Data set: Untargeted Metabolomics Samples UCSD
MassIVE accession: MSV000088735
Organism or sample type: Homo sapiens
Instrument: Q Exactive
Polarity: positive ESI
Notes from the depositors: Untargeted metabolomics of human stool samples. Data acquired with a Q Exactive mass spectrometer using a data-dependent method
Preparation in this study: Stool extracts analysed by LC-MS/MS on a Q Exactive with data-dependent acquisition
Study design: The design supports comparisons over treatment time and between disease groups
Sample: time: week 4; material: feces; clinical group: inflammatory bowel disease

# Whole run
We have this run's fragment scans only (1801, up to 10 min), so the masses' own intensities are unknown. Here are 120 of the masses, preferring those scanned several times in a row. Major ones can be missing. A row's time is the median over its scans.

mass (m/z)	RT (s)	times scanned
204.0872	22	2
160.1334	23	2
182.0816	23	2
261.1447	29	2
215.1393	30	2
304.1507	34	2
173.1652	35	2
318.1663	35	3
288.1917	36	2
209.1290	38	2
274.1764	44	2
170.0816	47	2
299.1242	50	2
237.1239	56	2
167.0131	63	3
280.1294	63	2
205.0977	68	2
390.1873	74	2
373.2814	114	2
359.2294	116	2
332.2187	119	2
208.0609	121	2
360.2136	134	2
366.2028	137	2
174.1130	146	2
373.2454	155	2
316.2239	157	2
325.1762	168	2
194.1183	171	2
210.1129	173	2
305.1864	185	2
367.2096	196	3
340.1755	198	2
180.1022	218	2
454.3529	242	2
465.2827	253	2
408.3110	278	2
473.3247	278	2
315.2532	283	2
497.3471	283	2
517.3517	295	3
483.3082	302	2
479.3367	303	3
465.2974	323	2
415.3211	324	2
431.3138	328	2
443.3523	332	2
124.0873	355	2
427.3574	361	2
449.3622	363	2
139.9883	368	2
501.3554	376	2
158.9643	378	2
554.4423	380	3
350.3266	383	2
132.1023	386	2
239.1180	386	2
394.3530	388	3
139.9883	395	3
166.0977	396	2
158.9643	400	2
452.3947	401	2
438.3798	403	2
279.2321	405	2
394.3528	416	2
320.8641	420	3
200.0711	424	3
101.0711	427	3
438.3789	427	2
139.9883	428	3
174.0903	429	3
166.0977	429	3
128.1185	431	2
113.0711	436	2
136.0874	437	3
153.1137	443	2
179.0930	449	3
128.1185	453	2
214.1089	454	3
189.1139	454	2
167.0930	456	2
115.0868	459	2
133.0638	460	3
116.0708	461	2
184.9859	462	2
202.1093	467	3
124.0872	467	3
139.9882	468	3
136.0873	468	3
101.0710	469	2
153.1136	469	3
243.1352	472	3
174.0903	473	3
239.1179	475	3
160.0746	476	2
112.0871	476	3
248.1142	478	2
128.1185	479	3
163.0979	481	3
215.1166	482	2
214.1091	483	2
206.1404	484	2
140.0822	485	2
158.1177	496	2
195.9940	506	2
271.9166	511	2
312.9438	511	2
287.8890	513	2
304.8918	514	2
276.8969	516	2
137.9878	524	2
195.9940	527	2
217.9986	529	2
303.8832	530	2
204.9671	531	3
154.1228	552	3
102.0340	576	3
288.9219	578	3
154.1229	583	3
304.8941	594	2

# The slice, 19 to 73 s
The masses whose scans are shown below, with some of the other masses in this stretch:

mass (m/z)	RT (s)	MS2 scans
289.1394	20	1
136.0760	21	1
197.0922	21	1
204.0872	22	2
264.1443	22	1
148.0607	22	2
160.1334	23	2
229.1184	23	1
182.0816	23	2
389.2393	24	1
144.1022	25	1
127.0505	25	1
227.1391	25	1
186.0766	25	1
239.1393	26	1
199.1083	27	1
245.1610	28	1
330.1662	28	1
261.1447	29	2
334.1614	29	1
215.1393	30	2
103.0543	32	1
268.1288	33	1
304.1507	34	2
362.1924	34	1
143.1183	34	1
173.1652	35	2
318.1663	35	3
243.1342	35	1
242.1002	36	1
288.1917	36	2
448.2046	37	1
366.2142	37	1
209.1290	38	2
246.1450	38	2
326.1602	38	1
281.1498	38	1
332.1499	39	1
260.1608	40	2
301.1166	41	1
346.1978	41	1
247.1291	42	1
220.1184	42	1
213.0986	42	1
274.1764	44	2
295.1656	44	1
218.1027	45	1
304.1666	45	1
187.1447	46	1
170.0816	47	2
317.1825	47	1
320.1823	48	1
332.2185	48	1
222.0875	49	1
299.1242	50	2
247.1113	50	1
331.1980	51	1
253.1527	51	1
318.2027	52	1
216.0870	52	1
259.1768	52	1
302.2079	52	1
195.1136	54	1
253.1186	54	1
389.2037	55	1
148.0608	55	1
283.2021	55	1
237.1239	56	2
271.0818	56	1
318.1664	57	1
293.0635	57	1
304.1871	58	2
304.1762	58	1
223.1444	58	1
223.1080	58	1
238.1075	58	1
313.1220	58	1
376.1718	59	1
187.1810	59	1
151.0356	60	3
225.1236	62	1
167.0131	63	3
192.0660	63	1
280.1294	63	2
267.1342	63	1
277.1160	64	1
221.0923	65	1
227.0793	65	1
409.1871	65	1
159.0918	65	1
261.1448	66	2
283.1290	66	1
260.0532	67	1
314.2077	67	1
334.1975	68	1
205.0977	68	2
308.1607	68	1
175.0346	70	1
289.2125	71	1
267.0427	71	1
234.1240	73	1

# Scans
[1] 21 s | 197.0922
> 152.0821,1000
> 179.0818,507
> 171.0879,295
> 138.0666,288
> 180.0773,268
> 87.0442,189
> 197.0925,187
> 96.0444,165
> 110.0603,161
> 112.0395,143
Ion formula probably C9H13N2O3+. Another ion of the same compound would help confirm this.

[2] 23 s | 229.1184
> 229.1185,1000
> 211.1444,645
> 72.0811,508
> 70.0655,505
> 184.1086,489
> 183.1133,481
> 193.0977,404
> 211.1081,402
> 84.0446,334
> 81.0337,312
The ion is C10H17N2O4+. Confidence 0.99. Class: Carboxylic acids and derivatives.
Peak formulas, by exact mass: m/z 70.0655 C4H8N+ | m/z 72.0811 C4H10N+ | m/z 81.0337 C5H5O+ | m/z 84.0446 C4H6NO+ | m/z 183.1133 C9H15N2O2+ (loss of CH2O2) | m/z 193.0977 C10H13N2O2+ (loss of 2 H2O) | m/z 211.1081 C10H15N2O3+ (loss of H2O) | m/z 229.1185 C10H17N2O4+ precursor

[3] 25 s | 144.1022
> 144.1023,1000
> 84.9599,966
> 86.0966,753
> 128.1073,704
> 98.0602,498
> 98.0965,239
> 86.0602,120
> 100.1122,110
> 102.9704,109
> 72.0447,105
Ion formula probably C7H14NO2+. Possibly formed in the source. Confidence 0.81.
Peak formulas, by exact mass: m/z 72.0447 C3H6NO+ (loss of C4H8O) | m/z 86.0602 C4H8NO+ (loss of C3H6O) | m/z 86.0966 C5H12N+ (loss of C2H2O2) | m/z 98.0602 C5H8NO+ (loss of C2H6O) | m/z 98.0965 C6H12N+ (loss of CH2O2) | m/z 100.1122 C6H14N+ (loss of CO2) | m/z 144.1023 C7H14NO2+ precursor

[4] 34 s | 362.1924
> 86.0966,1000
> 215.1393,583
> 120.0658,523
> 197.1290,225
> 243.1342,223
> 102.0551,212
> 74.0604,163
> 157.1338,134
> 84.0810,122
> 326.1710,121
Ion C15H28N3O7+, likely [M+H]+ of C15H27N3O7; structure open. Confidence 0.98. Class: Polypeptides.
Peak formulas, by exact mass: m/z 74.0604 C3H8NO+ | m/z 84.0810 C5H10N+ | m/z 86.0966 C5H12N+ | m/z 102.0551 C4H8NO2+ | m/z 120.0658 C4H10NO3+ | m/z 157.1338 C8H17N2O+ | m/z 197.1290 C10H17N2O2+ | m/z 215.1393 C10H19N2O3+ | m/z 243.1342 C11H19N2O4+ | m/z 326.1710 C15H24N3O5+ (loss of 2 H2O)
Possible structures for C15H27N3O7 [M+H]+ (probability): Leu-Glu-Thr, CC(C)CC(N)C(=O)NC(CCC(=O)O)C(=O)NC(C(=O)O)C(C)O 0.09 | Ile-Glu-Thr, CCC(C)C(N)C(=O)NC(CCC(=O)O)C(=O)NC(C(=O)O)C(C)O 0.05 | Leu-Thr-Glu, CC(C)CC(N)C(=O)NC(C(=O)NC(CCC(=O)O)C(=O)O)C(C)O 0.04 | something else 0.82

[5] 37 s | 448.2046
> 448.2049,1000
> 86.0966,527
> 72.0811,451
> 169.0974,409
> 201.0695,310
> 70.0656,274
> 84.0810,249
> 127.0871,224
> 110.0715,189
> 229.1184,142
Small ions: 169.0974 C8H13N2O2+, 127.0871 C6H11N2O+, 110.0715 C5H8N3+, 86.0966 C5H12N+, 84.0810 C5H10N+, 72.0811 C4H10N+, 70.0656 C4H8N+. Often a marker: 110.0715 (histidine immonium), 86.0966 (leucine or isoleucine immonium), 84.0810 (lysine or pipecolate immonium); isomers are possible. Ranked ion formulas (unconfirmed): C17H30N5O9+, score 0.40.

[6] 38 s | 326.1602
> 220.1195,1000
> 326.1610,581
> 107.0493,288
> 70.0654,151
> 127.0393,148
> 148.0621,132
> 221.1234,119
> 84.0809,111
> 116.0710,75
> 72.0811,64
Ion formula probably C17H20N5O2+. Confidence 0.67.
Peak formulas, by exact mass: m/z 70.0654 C4H8N+ | m/z 72.0811 C4H10N+ | m/z 84.0809 C5H10N+ | m/z 107.0493 C7H7O+ | m/z 116.0710 C5H10NO2+ | m/z 148.0621 C6H6N5+ | m/z 220.1195 C10H14N5O+ | m/z 326.1610 C17H20N5O2+ precursor
Possible structures for C17H19N5O2 [M+H]+ (probability): 4-[[[9-(oxan-2-yl)purin-6-yl]amino]methyl]phenol, Oc1ccc(CNc2ncnc3c2ncn3C2CCCCO2)cc1 0.24 | 2-[[[9-(oxan-2-yl)purin-6-yl]amino]methyl]phenol, Oc1ccccc1CNc1ncnc2c1ncn2C1CCCCO1 0.03 | something else 0.73

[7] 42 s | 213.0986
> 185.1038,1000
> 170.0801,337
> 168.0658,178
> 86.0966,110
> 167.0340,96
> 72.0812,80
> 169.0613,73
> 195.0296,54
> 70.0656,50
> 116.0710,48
Ion C8H13N4O3+, likely [M+H]+ of C8H12N4O3; structure open. Confidence 0.89.
Peak formulas, by exact mass: m/z 70.0656 C4H8N+ | m/z 72.0812 C4H10N+ | m/z 86.0966 C5H12N+ | m/z 116.0710 C5H10NO2+ (loss of C3H3N3O) | m/z 169.0613 C7H9N2O3+ (loss of CH4N2) | m/z 170.0801 C6H10N4O2+• | m/z 185.1038 C7H13N4O2+ (loss of CO)
Possible structures for C8H12N4O3 [M+H]+ (probability): CN(C=O)c1c(N)n(C)c(=O)n(C)c1=O 0.48 | something else 0.52

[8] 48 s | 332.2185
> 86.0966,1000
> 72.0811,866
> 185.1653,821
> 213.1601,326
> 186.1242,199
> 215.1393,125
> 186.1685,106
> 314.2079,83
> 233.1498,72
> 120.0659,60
Ion C15H30N3O5+, likely [M+H]+ of C15H29N3O5; structure open. Confidence 0.97.
Peak formulas, by exact mass: m/z 72.0811 C4H10N+ | m/z 86.0966 C5H12N+ | m/z 120.0659 C4H10NO3+ | m/z 185.1653 C10H21N2O+ | m/z 186.1242 C8H16N3O2+ | m/z 213.1601 C11H21N2O2+ | m/z 215.1393 C10H19N2O3+ | m/z 233.1498 C10H21N2O4+ (loss of C5H9NO) | m/z 314.2079 C15H28N3O4+ (loss of H2O)
Possible structures for C15H29N3O5 [M+H]+ (probability): Leu-Val-Thr, CC(C)CC(N)C(=O)NC(C(=O)NC(C(=O)O)C(C)O)C(C)C 0.09 | Ile-Val-Thr, CCC(C)C(N)C(=O)NC(C(=O)NC(C(=O)O)C(C)O)C(C)C 0.03 | something else 0.88

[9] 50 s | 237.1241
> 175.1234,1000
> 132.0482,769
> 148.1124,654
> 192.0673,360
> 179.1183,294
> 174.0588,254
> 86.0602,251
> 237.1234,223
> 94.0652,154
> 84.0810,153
The ion is C12H17N2O3+. A better scan would help confirm this. Confidence 0.93.
Peak formulas, by exact mass: m/z 84.0810 C5H10N+ | m/z 86.0602 C4H8NO+ | m/z 94.0652 C6H8N+ | m/z 148.1124 C10H14N+ (loss of C2H3NO3) | m/z 175.1234 C11H15N2+ (loss of CH2O3) | m/z 179.1183 C10H15N2O+ (loss of C2H2O2) | m/z 237.1234 C12H17N2O3+ precursor

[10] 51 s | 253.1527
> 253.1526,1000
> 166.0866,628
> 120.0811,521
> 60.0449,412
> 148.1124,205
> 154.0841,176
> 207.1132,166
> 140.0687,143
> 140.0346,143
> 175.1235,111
Ion C11H22N2NaO3+, likely [M+Na]+ of C11H22N2O3; structure open. Confidence 0.97. Class: Carboxylic acids and derivatives.
Peak formulas, by exact mass: m/z 60.0449 C2H6NO+ | m/z 120.0811 C8H10N+ | m/z 140.0687 C5H11NNaO2+ | m/z 148.1124 C10H14N+ | m/z 154.0841 C6H13NNaO2+ (loss of C5H9NO) | m/z 166.0866 C9H12NO2+ | m/z 175.1235 C11H15N2+ | m/z 253.1526 C11H22N2NaO3+ precursor
Possible structures for C11H22N2O3 [M+Na]+ (probability): ValylIsoleucine, CCC(C)C(NC(=O)C(N)C(C)C)C(=O)O 0.05 | Valylleucine, CC(C)CC(NC(=O)C(N)C(C)C)C(=O)O 0.04 | H-Ile-Val-OH, CCC(C)C(N)C(=O)NC(C(=O)O)C(C)C 0.03 | Leucylvaline, CC(C)CC(N)C(=O)NC(C(=O)O)C(C)C 0.03 | something else 0.85

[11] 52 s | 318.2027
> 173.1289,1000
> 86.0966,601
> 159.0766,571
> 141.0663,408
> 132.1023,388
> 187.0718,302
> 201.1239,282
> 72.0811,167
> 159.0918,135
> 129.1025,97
Ion C14H28N3O5+, likely [M+H]+ of C14H27N3O5; structure open. Confidence 0.98. Class: Polypeptides.
Peak formulas, by exact mass: m/z 72.0811 C4H10N+ | m/z 86.0966 C5H12N+ | m/z 129.1025 C6H13N2O+ | m/z 132.1023 C6H14NO2+ | m/z 141.0663 C6H9N2O2+ | m/z 159.0766 C6H11N2O3+ | m/z 159.0918 C10H11N2+ | m/z 173.1289 C8H17N2O2+ | m/z 187.0718 C7H11N2O4+ | m/z 201.1239 C9H17N2O3+
Possible structures for C14H27N3O5 [M+H]+ (probability): Thr-Val-Val, CC(C)C(NC(=O)C(NC(=O)C(N)C(C)O)C(C)C)C(=O)O 0.15 | Ser-Leu-Val, CC(C)CC(NC(=O)C(N)CO)C(=O)NC(C(=O)O)C(C)C 0.03 | something else 0.82

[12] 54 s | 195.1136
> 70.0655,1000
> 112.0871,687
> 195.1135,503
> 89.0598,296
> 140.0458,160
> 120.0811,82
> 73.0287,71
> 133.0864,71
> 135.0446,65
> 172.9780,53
Ion C10H15N2O2+, likely [M+H]+ of C10H14N2O2; structure open. Confidence 0.90. Class: Carboxylic acids and derivatives.
Peak formulas, by exact mass: m/z 70.0655 C4H8N+ | m/z 73.0287 C3H5O2+ | m/z 120.0811 C8H10N+ (loss of C2H5NO2) | m/z 135.0446 C8H7O2+ (loss of C2H8N2) | m/z 195.1135 C10H15N2O2+ precursor
Possible structures for C10H14N2O2 [M+H]+ (probability): O=C1C2CCCN2C(=O)C2CCCN12 0.50 | C=CCC1NC(=O)C2CCCN2C1=O 0.04 | O=C1NC2(CCC2)C(=O)N2CCCC12 0.03 | something else 0.43

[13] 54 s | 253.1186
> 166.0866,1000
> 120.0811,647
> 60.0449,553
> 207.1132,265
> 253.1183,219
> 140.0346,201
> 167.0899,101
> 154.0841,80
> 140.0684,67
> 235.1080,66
Ser-phe, C12H16N2O4, [M+H]+, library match (level 2). SMILES NC(CO)C(=O)NC(Cc1ccccc1)C(=O)O. Compound class: Organic acids and derivatives > Carboxylic acids and derivatives.
Peak formulas, by exact mass: m/z 60.0449 C2H6NO+ | m/z 120.0811 C8H10N+ phenylalanine immonium | m/z 166.0866 C9H12NO2+ (loss of C3H5NO2) | m/z 207.1132 C11H15N2O2+ (loss of CH2O2) | m/z 235.1080 C12H15N2O3+ (loss of H2O) | m/z 253.1183 C12H17N2O4+ precursor

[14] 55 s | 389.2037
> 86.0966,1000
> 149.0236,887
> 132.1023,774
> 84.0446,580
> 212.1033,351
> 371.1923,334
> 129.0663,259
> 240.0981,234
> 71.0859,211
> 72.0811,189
Ion C16H29N4O7+, likely [M+H]+ of C16H28N4O7; structure open. Confidence 0.99.
Peak formulas, by exact mass: m/z 71.0859 C5H11+ | m/z 72.0811 C4H10N+ | m/z 84.0446 C4H6NO+ | m/z 86.0966 C5H12N+ | m/z 129.0663 C5H9N2O2+ | m/z 132.1023 C6H14NO2+ | m/z 149.0236 C8H5O3+ | m/z 212.1033 C9H14N3O3+ | m/z 240.0981 C10H14N3O4+ | m/z 371.1923 C16H27N4O6+ (loss of H2O)
Possible structures for C16H28N4O7 [M+H]+ (probability): Glu-Gln-Leu, CC(C)CC(NC(=O)C(CCC(N)=O)NC(=O)C(N)CCC(=O)O)C(=O)O 0.18 | Gln-Glu-Leu, CC(C)CC(NC(=O)C(CCC(=O)O)NC(=O)C(N)CCC(N)=O)C(=O)O 0.06 | Glu-Gln-Ile, CCC(C)C(NC(=O)C(CCC(N)=O)NC(=O)C(N)CCC(=O)O)C(=O)O 0.04 | something else 0.72

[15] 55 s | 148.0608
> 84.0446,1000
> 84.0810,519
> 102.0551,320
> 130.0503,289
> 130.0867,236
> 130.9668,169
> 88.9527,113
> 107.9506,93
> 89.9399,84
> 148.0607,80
[M+H]+ of C5H9NO4: glutamic acid, NC(CCC(=O)O)C(=O)O. Confidence 0.95. Class: Carboxylic acids and derivatives.
Peak formulas, by exact mass: m/z 84.0446 C4H6NO+ (loss of CH2O2 + H2O) | m/z 102.0551 C4H8NO2+ (loss of CH2O2) | m/z 130.0503 C5H8NO3+ (loss of H2O) | m/z 148.0607 C5H10NO4+ precursor
Possible structures for C5H9NO4 [M+H]+ (probability): glutamic acid, NC(CCC(=O)O)C(=O)O 0.95 | something else 0.05

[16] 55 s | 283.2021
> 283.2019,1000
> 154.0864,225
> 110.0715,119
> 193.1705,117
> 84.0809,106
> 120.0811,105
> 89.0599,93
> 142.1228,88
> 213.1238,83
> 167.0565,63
Ion formula probably C15H27N2O3+. This spectrum alone may not be enough to confirm it. Confidence 0.58.
Peak formulas, by exact mass: m/z 84.0809 C5H10N+ | m/z 120.0811 C8H10N+ | m/z 142.1228 C8H16NO+ | m/z 154.0864 C8H12NO2+ | m/z 193.1705 C12H21N2+ (loss of C3H6O3) | m/z 213.1238 C10H17N2O3+ (loss of C5H10) | m/z 283.2019 C15H27N2O3+ precursor

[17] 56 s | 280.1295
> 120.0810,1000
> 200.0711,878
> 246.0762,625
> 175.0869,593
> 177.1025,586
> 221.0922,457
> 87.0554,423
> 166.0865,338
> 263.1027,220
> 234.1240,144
Level 2: asparaginyl-phenylalanine | C13H17N3O4 | [M+H]+ | NC(=O)CC(N)C(=O)NC(Cc1ccccc1)C(=O)O. (Organic acids and derivatives / Carboxylic acids and derivatives).
Peak formulas, by exact mass: m/z 87.0554 C3H7N2O+ | m/z 120.0810 C8H10N+ phenylalanine immonium | m/z 166.0865 C9H12NO2+ | m/z 175.0869 C10H11N2O+ | m/z 177.1025 C10H13N2O+ | m/z 200.0711 C12H10NO2+ | m/z 221.0922 C11H13N2O3+ (loss of C2H5NO) | m/z 234.1240 C12H16N3O2+ (loss of CH2O2) | m/z 263.1027 C13H15N2O4+ (loss of NH3)

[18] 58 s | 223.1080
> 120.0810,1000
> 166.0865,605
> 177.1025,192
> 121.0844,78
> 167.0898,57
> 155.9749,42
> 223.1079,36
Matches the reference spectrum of Glycyl-L-phenylalanine. Formula C11H14N2O3, ion [M+H]+, structure NCC(=O)NC(Cc1ccccc1)C(=O)O. Class: Organic acids and derivatives / Carboxylic acids and derivatives.
Peak formulas, by exact mass: m/z 120.0810 C8H10N+ phenylalanine immonium | m/z 166.0865 C9H12NO2+ (loss of C2H3NO) | m/z 177.1025 C10H13N2O+ (loss of CH2O2) | m/z 223.1079 C11H15N2O3+ precursor

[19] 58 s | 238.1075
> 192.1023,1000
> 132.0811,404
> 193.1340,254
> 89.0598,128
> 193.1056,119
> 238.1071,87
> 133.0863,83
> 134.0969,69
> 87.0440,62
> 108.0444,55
The ion is C12H16NO4+. Confidence 1.00. Class: Carboxylic acids and derivatives.
Peak formulas, by exact mass: m/z 87.0440 C4H7O2+ | m/z 89.0598 C4H9O2+ | m/z 108.0444 C6H6NO+ | m/z 132.0811 C9H10N+ | m/z 134.0969 C9H12N+ | m/z 192.1023 C11H14NO2+ (loss of CH2O2) | m/z 238.1071 C12H16NO4+ precursor

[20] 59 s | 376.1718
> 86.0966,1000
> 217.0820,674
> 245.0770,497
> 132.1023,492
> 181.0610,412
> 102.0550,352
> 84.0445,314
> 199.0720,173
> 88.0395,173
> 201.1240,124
Ion C15H26N3O8+, likely [M+H]+ of C15H25N3O8; structure open. Confidence 0.96. Class: Polypeptides.
Peak formulas, by exact mass: m/z 84.0445 C4H6NO+ | m/z 86.0966 C5H12N+ | m/z 88.0395 C3H6NO2+ | m/z 102.0550 C4H8NO2+ | m/z 132.1023 C6H14NO2+ | m/z 181.0610 C8H9N2O3+ | m/z 199.0720 C8H11N2O4+ | m/z 201.1240 C9H17N2O3+ | m/z 217.0820 C8H13N2O5+ | m/z 245.0770 C9H13N2O6+
Possible structures for C15H25N3O8 [M+H]+ (probability): Asp-Glu-Leu, CC(C)CC(NC(=O)C(CCC(=O)O)NC(=O)C(N)CC(=O)O)C(=O)O 0.10 | Asp-Glu-Ile, CCC(C)C(NC(=O)C(CCC(=O)O)NC(=O)C(N)CC(=O)O)C(=O)O 0.07 | Glu-Asp-Ile, CCC(C)C(NC(=O)C(CC(=O)O)NC(=O)C(N)CCC(=O)O)C(=O)O 0.04 | something else 0.79

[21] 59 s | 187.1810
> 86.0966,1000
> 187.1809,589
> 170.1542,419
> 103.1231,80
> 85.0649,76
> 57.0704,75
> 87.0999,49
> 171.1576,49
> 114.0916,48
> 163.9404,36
Ion C10H23N2O+, likely [M+H]+ of C10H22N2O; structure open. Confidence 0.99.
Peak formulas, by exact mass: m/z 57.0704 C4H9+ | m/z 85.0649 C5H9O+ | m/z 86.0966 C5H12N+ | m/z 103.1231 C5H15N2+ (loss of C5H8O) | m/z 114.0916 C6H12NO+ (loss of C4H11N) | m/z 170.1542 C10H20NO+ (loss of NH3) | m/z 187.1809 C10H23N2O+ precursor
Possible structures for C10H22N2O [M+H]+ (probability): C5:0 Cadaverine, CCCCC(=O)NCCCCCN (in silico) 0.06 | N-(5-aminopentyl)-3-methylbutanamide, CC(C)CC(=O)NCCCCCN (in silico) 0.05 | something else 0.89

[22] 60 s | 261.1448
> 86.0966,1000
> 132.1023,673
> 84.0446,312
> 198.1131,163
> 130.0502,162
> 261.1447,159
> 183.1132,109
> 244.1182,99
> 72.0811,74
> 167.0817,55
Neutral formula C11H20N2O5 ([M+H]+); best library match gamma-Glutamylleucine, SMILES CC(C)CC(N=C(O)CCC(N)C(=O)O)C(=O)O. Regioisomers cannot be ruled out by MS2. Belongs to Carboxylic acids and derivatives.
Peak formulas, by exact mass: m/z 84.0446 C4H6NO+ | m/z 86.0966 C5H12N+ | m/z 130.0502 C5H8NO3+ | m/z 132.1023 C6H14NO2+ | m/z 198.1131 C10H16NO3+ (loss of CH5NO2) | m/z 244.1182 C11H18NO5+ (loss of NH3) | m/z 261.1447 C11H21N2O5+ precursor

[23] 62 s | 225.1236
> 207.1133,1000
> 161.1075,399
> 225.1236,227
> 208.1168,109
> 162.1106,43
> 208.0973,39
Ion C11H17N2O3+, likely [M+H]+ of C11H16N2O3; structure open. Confidence 0.95.
Peak formulas, by exact mass: m/z 161.1075 C10H13N2+ (loss of CH2O2 + H2O) | m/z 207.1133 C11H15N2O2+ (loss of H2O) | m/z 225.1236 C11H17N2O3+ precursor

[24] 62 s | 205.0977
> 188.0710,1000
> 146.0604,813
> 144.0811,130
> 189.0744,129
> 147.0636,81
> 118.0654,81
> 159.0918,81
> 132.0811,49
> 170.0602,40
Level 2: Tryptophan | C11H12N2O2 | [M+H]+ | NC(Cc1c[nH]c2ccccc12)C(=O)O The spectrum does not separate it from O=C(O)CNCc1c[nH]c2ccccc12. Class: Indoles and derivatives.
Peak formulas, by exact mass: m/z 118.0654 C8H8N+ (loss of C3H5NO2) | m/z 132.0811 C9H10N+ (loss of C2H3NO2) | m/z 144.0811 C10H10N+ (loss of CH3NO2) | m/z 146.0604 C9H8NO+ (loss of C2H5NO) | m/z 159.0918 C10H11N2+ (loss of CH2O2) | m/z 170.0602 C11H8NO+ (loss of H2O + NH3) | m/z 188.0710 C11H10NO2+ (loss of NH3)

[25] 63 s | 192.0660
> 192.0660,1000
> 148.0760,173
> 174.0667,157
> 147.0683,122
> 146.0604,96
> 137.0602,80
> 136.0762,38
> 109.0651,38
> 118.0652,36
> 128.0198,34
Ion formula probably C10H10NO3+. Possibly formed in the source. Confidence 0.78.
Peak formulas, by exact mass: m/z 109.0651 C7H9O+ (loss of C3HNO2) | m/z 118.0652 C8H8N+ (loss of C2H2O3) | m/z 136.0762 C8H10NO+ (loss of C2O2) | m/z 137.0602 C8H9O2+ (loss of C2HNO) | m/z 146.0604 C9H8NO+ (loss of CH2O2) | m/z 147.0683 C9H9NO+• | m/z 148.0760 C9H10NO+ (loss of CO2) | m/z 192.0660 C10H10NO3+ precursor

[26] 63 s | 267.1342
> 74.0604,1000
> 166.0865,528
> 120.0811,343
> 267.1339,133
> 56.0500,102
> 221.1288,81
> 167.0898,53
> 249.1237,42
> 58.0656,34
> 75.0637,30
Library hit: H-Thr-Phe-OH; C13H18N2O4; [M+H]+; CC(O)C(N)C(=O)NC(Cc1ccccc1)C(=O)O. Class: Carboxylic acids and derivatives.
Peak formulas, by exact mass: m/z 56.0500 C3H6N+ | m/z 58.0656 C3H8N+ | m/z 74.0604 C3H8NO+ | m/z 120.0811 C8H10N+ phenylalanine immonium | m/z 166.0865 C9H12NO2+ | m/z 221.1288 C12H17N2O2+ (loss of CH2O2) | m/z 249.1237 C13H17N2O3+ (loss of H2O) | m/z 267.1339 C13H19N2O4+ precursor

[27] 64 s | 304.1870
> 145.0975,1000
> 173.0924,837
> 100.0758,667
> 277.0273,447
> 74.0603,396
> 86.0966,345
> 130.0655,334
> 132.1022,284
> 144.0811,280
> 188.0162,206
Ion C13H26N3O5+, likely [M+H]+ of C13H25N3O5; structure open. Confidence 0.98.
Peak formulas, by exact mass: m/z 74.0603 C3H8NO+ | m/z 86.0966 C5H12N+ | m/z 100.0758 C5H10NO+ | m/z 130.0655 C9H8N+ | m/z 132.1022 C6H14NO2+ | m/z 144.0811 C10H10N+ | m/z 145.0975 C6H13N2O2+ | m/z 173.0924 C7H13N2O3+
Possible structures for C13H25N3O5 [M+H]+ (probability): Ala-Thr-Leu, CC(C)CC(NC(=O)C(NC(=O)C(C)N)C(C)O)C(=O)O 0.08 | Ala-Thr-Ile, CCC(C)C(NC(=O)C(NC(=O)C(C)N)C(C)O)C(=O)O 0.05 | something else 0.87

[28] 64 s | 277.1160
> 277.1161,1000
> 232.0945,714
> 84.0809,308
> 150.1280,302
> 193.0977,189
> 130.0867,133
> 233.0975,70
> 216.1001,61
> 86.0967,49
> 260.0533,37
Ion C12H18N2NaO4+, likely [M+Na]+ of C12H18N2O4; structure open. Confidence 0.72. Class: Carboxylic acids and derivatives.
Peak formulas, by exact mass: m/z 84.0809 C5H10N+ | m/z 86.0967 C5H12N+ | m/z 130.0867 C6H12NO2+ | m/z 150.1280 C10H16N+ | m/z 193.0977 C10H13N2O2+ (loss of C2H5NaO2) | m/z 216.1001 C11H15NNaO2+ (loss of CH3NO2) | m/z 232.0945 C11H15NNaO3+ (loss of CH3NO) | m/z 277.1161 C12H18N2NaO4+ precursor
Possible structures for C12H18N2O4 [M+Na]+ (probability): Pyridosine, Cc1cc(=O)c(O)cn1CCCCC(N)C(=O)O 0.08 | Furosine, NC(CCCCNCC(=O)c1ccco1)C(=O)O 0.05 | 2-amino-6-[[2-(furan-2-yl)acetyl]amino]hexanoic acid, NC(CCCCNC(=O)Cc1ccco1)C(=O)O 0.03 | something else 0.84

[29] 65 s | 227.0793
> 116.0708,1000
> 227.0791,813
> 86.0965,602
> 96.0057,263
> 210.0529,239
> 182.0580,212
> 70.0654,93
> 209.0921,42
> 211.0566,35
Comes out with scan 24, and together they fit one molecule, C11H12N2O2, as [M+H]+ there and [M+Na]+ here. [M+Na]+ of C11H12N2O2; best candidate, uncertain: Tryptophan, NC(Cc1c[nH]c2ccccc12)C(=O)O. Confidence 0.57.
Peak formulas, by exact mass: m/z 70.0654 C4H8N+ | m/z 96.0057 C2H3NNaO2+ | m/z 116.0708 C5H10NO2+ | m/z 182.0580 C10H9NNaO+ (loss of CH3NO) | m/z 210.0529 C11H9NNaO2+ (loss of NH3) | m/z 227.0791 C11H12N2NaO2+ precursor
Possible structures for C11H12N2O2 [M+Na]+ (probability): Tryptophan, NC(Cc1c[nH]c2ccccc12)C(=O)O 0.57 | something else 0.43

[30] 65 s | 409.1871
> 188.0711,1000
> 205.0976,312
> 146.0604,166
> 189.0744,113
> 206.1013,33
Comes out with scan 24, and the two masses fit one molecule, C11H12N2O2, as [M+H]+ there and [2M+H]+ here. The ion is then C22H25N4O4+.
Peak formulas, by exact mass: m/z 146.0604 C9H8NO+ | m/z 188.0711 C11H10NO2+ | m/z 205.0976 C11H13N2O2+

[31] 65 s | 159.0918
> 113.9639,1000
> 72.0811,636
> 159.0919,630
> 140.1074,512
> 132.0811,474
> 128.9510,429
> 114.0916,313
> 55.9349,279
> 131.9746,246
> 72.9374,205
Ion formula probably C10H11N2+. Much of the strong signal is not assigned to this ion.

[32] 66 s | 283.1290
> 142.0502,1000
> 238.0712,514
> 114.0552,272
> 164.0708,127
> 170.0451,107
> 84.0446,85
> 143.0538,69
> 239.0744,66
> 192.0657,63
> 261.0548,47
Ion formula probably C13H19N2O5+. A better scan would help confirm this. Confidence 0.66.
Peak formulas, by exact mass: m/z 84.0446 C4H6NO+ | m/z 114.0552 C5H8NO2+ | m/z 142.0502 C6H8NO3+ | m/z 164.0708 C9H10NO2+ | m/z 170.0451 C7H8NO4+ | m/z 192.0657 C10H10NO3+ (loss of C3H9NO2) | m/z 238.0712 C11H12NO5+ (loss of C2H7N)

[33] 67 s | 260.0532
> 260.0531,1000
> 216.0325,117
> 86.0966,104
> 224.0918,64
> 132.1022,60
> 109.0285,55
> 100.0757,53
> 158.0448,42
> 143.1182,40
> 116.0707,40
The ion is C11H11NNaO5+. Another ion of the same compound would help confirm this.

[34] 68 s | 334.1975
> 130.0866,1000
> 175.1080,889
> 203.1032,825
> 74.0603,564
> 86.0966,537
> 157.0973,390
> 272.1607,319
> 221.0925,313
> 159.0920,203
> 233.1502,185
[M+H]+ of C14H27N3O6; a weak lead is Thr-Thr-Leu, CC(C)CC(NC(=O)C(NC(=O)C(N)C(C)O)C(C)O)C(=O)O or something close to it. Confidence 0.51.
Peak formulas, by exact mass: m/z 74.0603 C3H8NO+ | m/z 86.0966 C5H12N+ | m/z 130.0866 C6H12NO2+ | m/z 157.0973 C7H13N2O2+ | m/z 159.0920 C10H11N2+ | m/z 175.1080 C7H15N2O3+ | m/z 203.1032 C8H15N2O4+ | m/z 221.0925 C11H13N2O3+ | m/z 233.1502 C10H21N2O4+ | m/z 272.1607 C12H22N3O4+ (loss of C2H6O2)
Possible structures for C14H27N3O6 [M+H]+ (probability): Thr-Thr-Leu, CC(C)CC(NC(=O)C(NC(=O)C(N)C(C)O)C(C)O)C(=O)O 0.15 | Thr-Thr-Ile, CCC(C)C(NC(=O)C(NC(=O)C(N)C(C)O)C(C)O)C(=O)O 0.11 | something else 0.74

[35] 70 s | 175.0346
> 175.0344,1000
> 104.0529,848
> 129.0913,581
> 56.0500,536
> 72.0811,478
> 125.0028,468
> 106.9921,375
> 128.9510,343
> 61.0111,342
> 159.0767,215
Unknown.

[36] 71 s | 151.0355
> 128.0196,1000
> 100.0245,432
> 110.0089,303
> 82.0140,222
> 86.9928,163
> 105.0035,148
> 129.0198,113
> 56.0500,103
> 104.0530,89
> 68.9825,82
Likely magnesium adduct ion: MgC5H7N2O2+. Confidence 0.79.

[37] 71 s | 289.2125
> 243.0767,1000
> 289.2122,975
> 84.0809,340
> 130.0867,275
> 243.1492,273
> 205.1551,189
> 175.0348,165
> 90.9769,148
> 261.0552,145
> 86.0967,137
The ion is C14H29N2O4+. A better scan would help confirm this.

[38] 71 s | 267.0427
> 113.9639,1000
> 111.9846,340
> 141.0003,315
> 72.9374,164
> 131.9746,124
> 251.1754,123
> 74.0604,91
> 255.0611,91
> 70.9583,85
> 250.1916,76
Likely iron adduct ion: FeC10H15N2O3+. Confidence 0.78.

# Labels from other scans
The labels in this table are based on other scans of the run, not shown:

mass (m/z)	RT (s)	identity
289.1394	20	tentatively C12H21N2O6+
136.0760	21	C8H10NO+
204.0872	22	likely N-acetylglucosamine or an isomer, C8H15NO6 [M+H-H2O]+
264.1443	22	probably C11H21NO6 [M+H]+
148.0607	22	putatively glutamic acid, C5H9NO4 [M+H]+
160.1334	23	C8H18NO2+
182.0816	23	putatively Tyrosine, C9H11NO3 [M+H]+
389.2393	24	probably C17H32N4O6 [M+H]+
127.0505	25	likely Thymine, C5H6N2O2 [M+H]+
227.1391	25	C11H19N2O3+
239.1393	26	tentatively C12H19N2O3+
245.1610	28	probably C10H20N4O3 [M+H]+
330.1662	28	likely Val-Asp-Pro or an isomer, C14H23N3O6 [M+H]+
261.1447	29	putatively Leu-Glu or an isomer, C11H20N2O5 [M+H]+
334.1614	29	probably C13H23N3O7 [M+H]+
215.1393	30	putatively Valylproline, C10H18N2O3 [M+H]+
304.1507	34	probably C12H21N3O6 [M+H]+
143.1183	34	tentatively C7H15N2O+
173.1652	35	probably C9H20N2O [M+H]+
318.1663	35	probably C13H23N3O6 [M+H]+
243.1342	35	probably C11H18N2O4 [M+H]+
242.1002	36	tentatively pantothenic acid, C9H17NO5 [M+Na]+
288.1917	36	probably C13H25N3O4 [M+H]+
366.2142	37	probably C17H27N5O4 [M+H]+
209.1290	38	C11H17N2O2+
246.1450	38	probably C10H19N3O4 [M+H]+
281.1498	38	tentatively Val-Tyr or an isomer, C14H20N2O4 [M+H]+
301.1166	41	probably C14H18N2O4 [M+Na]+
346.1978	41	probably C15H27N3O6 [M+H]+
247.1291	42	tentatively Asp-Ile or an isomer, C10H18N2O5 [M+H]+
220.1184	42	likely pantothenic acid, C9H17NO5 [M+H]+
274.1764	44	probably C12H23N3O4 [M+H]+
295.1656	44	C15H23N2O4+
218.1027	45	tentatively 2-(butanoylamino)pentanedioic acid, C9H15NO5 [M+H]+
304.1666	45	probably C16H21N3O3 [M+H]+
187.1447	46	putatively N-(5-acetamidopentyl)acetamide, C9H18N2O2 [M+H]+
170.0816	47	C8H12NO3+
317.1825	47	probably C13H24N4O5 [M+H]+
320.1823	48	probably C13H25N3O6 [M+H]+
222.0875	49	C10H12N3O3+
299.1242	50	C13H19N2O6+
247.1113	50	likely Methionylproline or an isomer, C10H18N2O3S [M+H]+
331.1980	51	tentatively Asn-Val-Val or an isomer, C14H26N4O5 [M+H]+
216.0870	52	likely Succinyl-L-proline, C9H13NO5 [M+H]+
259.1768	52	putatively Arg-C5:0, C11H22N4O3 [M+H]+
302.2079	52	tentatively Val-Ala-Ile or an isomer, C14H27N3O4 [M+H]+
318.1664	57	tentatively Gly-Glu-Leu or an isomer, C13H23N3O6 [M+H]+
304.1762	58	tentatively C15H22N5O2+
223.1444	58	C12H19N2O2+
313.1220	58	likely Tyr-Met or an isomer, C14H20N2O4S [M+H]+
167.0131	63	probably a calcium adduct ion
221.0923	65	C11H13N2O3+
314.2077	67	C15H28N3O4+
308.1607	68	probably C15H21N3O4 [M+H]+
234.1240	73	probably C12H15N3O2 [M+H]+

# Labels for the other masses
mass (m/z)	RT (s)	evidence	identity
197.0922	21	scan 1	tentatively C9H13N2O3+
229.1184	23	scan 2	C10H17N2O4+
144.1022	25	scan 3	tentatively C7H14NO2+
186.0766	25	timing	probably [M+H-2H2O]+ of the molecule that gives 204.0872 (likely N-acetylglucosamine or an isomer)
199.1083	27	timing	probably [M+NH4]+ of the molecule that gives 182.0816 (putatively Tyrosine)
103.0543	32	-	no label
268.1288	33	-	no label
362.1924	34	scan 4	probably C15H27N3O7 [M+H]+
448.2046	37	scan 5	no label
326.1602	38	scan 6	tentatively C17H20N5O2+
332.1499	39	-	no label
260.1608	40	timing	probably [M+NH4]+ of the molecule that gives 243.1342 (C11H18N2O4)
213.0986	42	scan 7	probably C8H12N4O3 [M+H]+
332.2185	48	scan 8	probably C15H29N3O5 [M+H]+
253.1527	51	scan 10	probably C11H22N2O3 [M+Na]+
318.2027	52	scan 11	probably C14H27N3O5 [M+H]+
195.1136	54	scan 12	probably C10H14N2O2 [M+H]+
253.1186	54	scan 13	putatively Ser-phe, C12H16N2O4 [M+H]+
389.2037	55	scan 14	probably C16H28N4O7 [M+H]+
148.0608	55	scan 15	glutamic acid, C5H9NO4 [M+H]+
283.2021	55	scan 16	tentatively C15H27N2O3+
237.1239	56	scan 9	probably C12H17N2O3+
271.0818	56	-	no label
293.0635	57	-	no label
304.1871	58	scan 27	probably C13H25N3O5 [M+H]+
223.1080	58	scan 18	putatively Glycyl-L-phenylalanine, C11H14N2O3 [M+H]+
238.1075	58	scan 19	C12H16NO4+
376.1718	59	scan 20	probably C15H25N3O8 [M+H]+
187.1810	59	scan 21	probably C10H22N2O [M+H]+
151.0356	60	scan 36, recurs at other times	probably a magnesium adduct ion (perhaps background, or a peak's tail)
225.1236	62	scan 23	probably C11H16N2O3 [M+H]+
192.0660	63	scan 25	tentatively C10H10NO3+
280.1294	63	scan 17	putatively asparaginyl-phenylalanine, C13H17N3O4 [M+H]+
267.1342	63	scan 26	putatively H-Thr-Phe-OH, C13H18N2O4 [M+H]+
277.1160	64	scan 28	probably C12H18N2O4 [M+Na]+
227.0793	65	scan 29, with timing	probably [M+Na]+ of the molecule that gives 205.0977 (putatively Tryptophan or an isomer)
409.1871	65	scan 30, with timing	probably [2M+H]+ of the molecule that gives 205.0977 (putatively Tryptophan or an isomer)
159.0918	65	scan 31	tentatively C10H11N2+ (the spectrum may be mixed)
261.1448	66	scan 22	putatively gamma-Glutamylleucine or an isomer, C11H20N2O5 [M+H]+
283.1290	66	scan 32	tentatively C13H19N2O5+
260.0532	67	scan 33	probably C11H11NNaO5+
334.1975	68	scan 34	tentatively Thr-Thr-Leu or an isomer, C14H27N3O6 [M+H]+
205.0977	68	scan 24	putatively Tryptophan or an isomer, C11H12N2O2 [M+H]+
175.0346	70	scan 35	no label
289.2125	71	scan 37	probably C14H29N2O4+
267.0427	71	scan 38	probably an iron adduct ion

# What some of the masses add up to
- At 22 s, 2 masses probably come from one molecule, likely N-acetylglucosamine or an isomer (C8H15NO6): 204.0872 [M+H-H2O]+ and 186.0766 [M+H-2H2O]+.
- At 23 s, 2 masses probably come from one molecule, putatively Tyrosine (C9H11NO3): 182.0816 [M+H]+ and 199.1083 [M+NH4]+.
- At 35 s, 2 masses probably come from one molecule, C11H18N2O4: 243.1342 [M+H]+ and 260.1608 [M+NH4]+.
- At 68 s, 3 masses probably come from one molecule, putatively Tryptophan or an isomer (C11H12N2O2): 205.0977 [M+H]+, 227.0793 [M+Na]+ and 409.1871 [2M+H]+.